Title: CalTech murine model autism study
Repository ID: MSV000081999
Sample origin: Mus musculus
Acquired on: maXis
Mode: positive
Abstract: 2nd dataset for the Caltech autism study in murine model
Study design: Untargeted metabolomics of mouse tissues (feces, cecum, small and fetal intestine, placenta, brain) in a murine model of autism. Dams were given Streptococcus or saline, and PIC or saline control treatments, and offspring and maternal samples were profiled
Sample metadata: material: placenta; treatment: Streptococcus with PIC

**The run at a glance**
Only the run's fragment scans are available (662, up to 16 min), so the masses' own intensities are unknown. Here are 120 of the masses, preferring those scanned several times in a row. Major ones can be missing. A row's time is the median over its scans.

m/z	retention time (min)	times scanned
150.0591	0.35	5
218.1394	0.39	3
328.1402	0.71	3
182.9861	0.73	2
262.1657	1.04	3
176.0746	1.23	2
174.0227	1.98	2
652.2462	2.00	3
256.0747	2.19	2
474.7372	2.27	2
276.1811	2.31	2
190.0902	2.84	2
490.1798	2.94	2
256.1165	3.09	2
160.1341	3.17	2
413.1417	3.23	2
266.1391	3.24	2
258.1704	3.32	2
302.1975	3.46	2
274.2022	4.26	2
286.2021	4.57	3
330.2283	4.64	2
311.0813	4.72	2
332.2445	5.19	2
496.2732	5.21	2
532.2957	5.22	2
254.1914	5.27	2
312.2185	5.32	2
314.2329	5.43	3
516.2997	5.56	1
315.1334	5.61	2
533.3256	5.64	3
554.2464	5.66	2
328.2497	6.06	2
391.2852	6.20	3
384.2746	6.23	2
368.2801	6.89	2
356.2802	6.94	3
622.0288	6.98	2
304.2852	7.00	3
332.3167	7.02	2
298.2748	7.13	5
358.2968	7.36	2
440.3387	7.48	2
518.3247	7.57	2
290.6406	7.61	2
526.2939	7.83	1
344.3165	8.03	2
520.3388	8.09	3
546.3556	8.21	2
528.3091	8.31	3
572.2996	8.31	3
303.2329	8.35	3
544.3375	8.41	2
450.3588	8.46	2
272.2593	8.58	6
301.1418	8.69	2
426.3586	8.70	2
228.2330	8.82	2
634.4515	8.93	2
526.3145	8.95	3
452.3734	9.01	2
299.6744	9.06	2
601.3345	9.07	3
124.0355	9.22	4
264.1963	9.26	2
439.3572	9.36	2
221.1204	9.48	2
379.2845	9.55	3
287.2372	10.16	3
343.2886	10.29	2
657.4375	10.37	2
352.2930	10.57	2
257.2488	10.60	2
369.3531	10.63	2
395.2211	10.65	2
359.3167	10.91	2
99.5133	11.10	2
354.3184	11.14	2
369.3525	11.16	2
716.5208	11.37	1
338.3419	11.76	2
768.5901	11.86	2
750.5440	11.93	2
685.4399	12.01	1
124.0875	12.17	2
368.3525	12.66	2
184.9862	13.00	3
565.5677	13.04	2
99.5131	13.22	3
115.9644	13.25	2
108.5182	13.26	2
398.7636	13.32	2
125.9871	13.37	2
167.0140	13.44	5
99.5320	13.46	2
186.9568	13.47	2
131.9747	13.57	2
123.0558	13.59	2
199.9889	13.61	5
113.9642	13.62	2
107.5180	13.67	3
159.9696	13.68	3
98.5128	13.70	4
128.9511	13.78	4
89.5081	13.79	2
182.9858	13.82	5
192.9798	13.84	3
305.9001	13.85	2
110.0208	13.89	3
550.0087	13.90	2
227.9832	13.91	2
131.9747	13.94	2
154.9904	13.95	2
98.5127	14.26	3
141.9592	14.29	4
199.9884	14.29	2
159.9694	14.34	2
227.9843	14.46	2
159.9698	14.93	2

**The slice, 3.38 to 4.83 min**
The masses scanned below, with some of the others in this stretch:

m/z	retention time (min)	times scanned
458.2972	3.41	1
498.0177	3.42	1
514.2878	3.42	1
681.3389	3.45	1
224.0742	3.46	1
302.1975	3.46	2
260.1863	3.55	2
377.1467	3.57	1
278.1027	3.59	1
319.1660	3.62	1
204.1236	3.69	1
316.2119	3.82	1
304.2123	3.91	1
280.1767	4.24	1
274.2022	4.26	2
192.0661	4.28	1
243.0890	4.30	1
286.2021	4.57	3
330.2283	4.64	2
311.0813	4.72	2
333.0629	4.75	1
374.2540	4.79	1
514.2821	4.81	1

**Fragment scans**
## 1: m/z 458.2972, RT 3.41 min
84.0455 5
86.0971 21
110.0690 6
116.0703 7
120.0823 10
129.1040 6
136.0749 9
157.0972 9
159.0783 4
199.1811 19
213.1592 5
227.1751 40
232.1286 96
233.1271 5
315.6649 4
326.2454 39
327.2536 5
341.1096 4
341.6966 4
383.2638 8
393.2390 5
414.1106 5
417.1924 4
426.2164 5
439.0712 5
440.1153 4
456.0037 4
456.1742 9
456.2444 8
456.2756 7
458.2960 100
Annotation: C21H40N5O6+; most likely C21H39N5O6 as [M+H]+. No structure assigned. Estimated probability 0.94.

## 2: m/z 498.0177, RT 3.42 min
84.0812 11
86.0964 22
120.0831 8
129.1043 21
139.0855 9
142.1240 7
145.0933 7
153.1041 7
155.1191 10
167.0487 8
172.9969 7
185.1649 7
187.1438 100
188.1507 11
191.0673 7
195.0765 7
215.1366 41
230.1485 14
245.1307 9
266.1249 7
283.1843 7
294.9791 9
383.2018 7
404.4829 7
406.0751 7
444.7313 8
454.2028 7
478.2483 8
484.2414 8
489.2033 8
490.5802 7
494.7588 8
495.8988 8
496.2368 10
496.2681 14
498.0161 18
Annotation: Low-mass fragments fit 155.1191 C8H15N2O+, 142.1240 C8H16NO+, 86.0964 C5H12N+, 84.0812 C5H10N+. Possible markers: 86.0964 (leucine or isoleucine immonium).

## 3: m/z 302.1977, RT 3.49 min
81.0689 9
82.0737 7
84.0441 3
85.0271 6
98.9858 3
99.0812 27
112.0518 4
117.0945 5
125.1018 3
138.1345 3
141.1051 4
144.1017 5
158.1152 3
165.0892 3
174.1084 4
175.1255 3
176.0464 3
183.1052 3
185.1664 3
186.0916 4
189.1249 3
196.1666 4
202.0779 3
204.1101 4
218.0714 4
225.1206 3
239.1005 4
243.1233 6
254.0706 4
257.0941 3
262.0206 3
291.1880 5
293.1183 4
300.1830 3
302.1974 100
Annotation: Ion formula probably C15H28NO5+. A better scan would help confirm this.

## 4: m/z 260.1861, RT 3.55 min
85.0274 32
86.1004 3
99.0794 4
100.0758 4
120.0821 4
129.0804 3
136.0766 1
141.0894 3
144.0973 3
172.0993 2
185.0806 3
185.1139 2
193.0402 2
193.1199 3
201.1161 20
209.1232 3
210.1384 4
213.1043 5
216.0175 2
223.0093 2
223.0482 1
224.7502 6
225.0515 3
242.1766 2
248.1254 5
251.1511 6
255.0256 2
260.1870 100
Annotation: Composition C13H26NO4+; not identified further.

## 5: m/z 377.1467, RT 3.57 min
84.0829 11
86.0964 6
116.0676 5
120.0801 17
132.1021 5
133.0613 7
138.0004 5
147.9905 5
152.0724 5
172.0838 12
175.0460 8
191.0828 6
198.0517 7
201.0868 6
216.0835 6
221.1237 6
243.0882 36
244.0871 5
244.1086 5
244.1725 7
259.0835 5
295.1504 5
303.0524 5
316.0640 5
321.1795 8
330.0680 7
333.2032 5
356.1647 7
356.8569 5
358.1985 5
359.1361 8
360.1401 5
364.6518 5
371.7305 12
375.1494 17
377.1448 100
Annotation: Neutral losses: H2O to 359.1361. [M+H]+ of C17H20N4O6; best candidate, uncertain: Riboflavin, Cc1cc2nc3c(=O)[nH]c(=O)nc-3n(CC(O)C(O)C(O)CO)c2cc1C.

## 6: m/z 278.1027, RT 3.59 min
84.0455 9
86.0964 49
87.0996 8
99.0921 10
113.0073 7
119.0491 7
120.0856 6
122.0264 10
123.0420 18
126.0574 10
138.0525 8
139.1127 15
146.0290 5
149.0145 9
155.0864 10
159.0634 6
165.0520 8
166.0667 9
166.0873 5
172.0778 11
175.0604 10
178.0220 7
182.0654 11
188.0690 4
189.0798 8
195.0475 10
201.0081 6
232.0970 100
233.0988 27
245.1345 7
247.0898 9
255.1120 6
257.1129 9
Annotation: Neutral losses: CH2O2 to 232.0970. Ion formula probably C14H16NO5+.

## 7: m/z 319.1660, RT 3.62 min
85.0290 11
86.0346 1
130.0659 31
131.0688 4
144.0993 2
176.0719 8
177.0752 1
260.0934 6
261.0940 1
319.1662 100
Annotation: Neutral losses: C3H9N to 260.0934. [M+H]+ of C17H22N2O4; best candidate, uncertain: C[N+](C)(C)CC(CC(=O)[O-])OC(=O)Cc1c[nH]c2ccccc12. Estimated probability 0.64.
Candidates for C17H22N2O4 [M+H]+, with the chance of each:
- C[N+](C)(C)CC(CC(=O)[O-])OC(=O)Cc1c[nH]c2ccccc12 64%
- none of these 36%

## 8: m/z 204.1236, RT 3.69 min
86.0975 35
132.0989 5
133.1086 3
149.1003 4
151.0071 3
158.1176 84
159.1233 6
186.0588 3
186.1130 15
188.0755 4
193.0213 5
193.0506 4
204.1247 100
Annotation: Neutral losses: H2O to 186.1130, CH2O2 to 158.1176. Ion formula probably C9H18NO4+. This ion alone may not settle the call. Estimated probability 0.61.

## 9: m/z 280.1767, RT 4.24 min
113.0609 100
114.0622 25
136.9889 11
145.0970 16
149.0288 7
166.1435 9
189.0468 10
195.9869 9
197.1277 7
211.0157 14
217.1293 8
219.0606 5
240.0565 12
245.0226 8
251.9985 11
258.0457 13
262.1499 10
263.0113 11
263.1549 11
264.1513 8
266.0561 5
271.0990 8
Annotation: Low-mass fragments fit 145.0970 C6H13N2O2+.

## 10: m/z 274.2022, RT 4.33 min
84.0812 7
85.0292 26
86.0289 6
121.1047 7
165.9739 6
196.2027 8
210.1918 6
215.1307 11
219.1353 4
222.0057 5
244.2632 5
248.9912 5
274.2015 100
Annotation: Ion formula probably C14H28NO4+.

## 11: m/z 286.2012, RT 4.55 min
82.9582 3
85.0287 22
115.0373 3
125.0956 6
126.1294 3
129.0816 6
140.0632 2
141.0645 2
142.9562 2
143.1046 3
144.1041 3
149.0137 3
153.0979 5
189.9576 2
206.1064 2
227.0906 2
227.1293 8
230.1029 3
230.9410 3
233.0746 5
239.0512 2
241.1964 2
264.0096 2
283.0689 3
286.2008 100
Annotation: Composition C15H28NO4+; not identified further.

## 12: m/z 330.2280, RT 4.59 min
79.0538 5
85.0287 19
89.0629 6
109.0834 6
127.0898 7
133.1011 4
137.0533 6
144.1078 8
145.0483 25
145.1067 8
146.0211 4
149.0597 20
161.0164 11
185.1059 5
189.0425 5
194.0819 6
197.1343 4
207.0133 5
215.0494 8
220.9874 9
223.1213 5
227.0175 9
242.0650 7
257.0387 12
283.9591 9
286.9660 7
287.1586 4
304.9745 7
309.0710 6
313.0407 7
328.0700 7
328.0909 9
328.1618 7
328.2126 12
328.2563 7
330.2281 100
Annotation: Ion formula probably C17H32NO5+.

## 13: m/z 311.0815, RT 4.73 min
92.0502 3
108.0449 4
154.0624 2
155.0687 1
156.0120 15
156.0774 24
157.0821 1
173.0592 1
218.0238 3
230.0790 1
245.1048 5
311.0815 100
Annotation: [M+H]+, C12H14N4O4S, COc1cc(NS(=O)(=O)c2ccc(N)cc2)nc(OC)n1, Sulfadimethoxine [level 2] Ambiguous: Sulfadoxine (COc1ncnc(NS(=O)(=O)c2ccc(N)cc2)c1OC) fits too.

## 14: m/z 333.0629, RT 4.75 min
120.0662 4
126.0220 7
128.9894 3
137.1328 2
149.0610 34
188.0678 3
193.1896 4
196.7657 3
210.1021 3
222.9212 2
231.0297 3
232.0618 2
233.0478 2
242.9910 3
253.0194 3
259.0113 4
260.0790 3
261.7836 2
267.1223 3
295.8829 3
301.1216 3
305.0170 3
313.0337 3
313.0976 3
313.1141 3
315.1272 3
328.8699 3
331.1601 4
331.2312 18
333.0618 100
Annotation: Appears at about the same time as scan 13, and the two masses fit one molecule, C12H14N4O4S, as [M+H]+ there and [M+Na]+ here. [M+Na]+ of C12H14N4O4S, probably Sulfadimethoxine, COc1cc(NS(=O)(=O)c2ccc(N)cc2)nc(OC)n1. This ion alone may not settle the call. Estimated probability 0.74.

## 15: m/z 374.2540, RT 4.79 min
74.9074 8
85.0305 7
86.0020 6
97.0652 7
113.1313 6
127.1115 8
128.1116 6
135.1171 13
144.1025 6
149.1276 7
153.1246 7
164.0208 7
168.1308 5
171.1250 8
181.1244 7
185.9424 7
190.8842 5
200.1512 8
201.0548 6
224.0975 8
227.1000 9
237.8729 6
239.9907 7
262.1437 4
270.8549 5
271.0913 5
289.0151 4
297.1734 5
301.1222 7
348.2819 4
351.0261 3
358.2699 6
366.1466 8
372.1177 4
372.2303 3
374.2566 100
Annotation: Low-mass fragments fit 135.1171 C10H15+, 97.0652 C6H9O+.

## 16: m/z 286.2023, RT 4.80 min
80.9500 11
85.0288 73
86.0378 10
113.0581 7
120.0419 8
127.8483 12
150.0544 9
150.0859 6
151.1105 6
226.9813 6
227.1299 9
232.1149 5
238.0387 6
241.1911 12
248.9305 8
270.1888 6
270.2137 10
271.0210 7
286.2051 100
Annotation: Neutral losses: C3H9N to 227.1299. Low-mass fragments fit 85.0288 C4H5O2+. Formula candidates: C15H28NO4+ 0.08.

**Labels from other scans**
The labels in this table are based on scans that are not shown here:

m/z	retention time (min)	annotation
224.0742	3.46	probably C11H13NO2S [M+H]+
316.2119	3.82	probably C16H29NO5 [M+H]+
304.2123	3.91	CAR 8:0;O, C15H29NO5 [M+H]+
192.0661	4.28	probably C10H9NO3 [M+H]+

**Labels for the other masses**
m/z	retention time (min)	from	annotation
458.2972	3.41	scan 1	probably C21H39N5O6 [M+H]+
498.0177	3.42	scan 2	unlabelled
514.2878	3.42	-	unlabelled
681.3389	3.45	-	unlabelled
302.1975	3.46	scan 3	tentatively C15H28NO5+
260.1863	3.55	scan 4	probably C13H26NO4+
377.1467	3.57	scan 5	tentatively Riboflavin, C17H20N4O6 [M+H]+
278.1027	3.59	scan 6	tentatively C14H16NO5+
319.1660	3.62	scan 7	tentatively C[N+](C)(C)CC(CC(=O)[O-])OC(=O)Cc1c[nH]c2ccccc12, C17H22N2O4 [M+H]+
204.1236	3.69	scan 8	tentatively C9H18NO4+
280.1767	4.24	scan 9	unlabelled
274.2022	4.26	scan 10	tentatively C14H28NO4+
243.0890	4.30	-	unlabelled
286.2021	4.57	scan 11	probably C15H28NO4+
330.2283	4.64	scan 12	tentatively C17H32NO5+
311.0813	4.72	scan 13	putatively Sulfadimethoxine or an isomer, C12H14N4O4S [M+H]+, often an added standard
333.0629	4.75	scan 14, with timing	probably [M+Na]+ of the molecule that gives 311.0813 (putatively Sulfadimethoxine or an isomer), often an added standard
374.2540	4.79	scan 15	unlabelled
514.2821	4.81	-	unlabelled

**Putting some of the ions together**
- At 4.72 min, 2 masses probably come from one molecule, putatively Sulfadimethoxine or an isomer (C12H14N4O4S), often an added standard: 311.0813 [M+H]+ and 333.0629 [M+Na]+.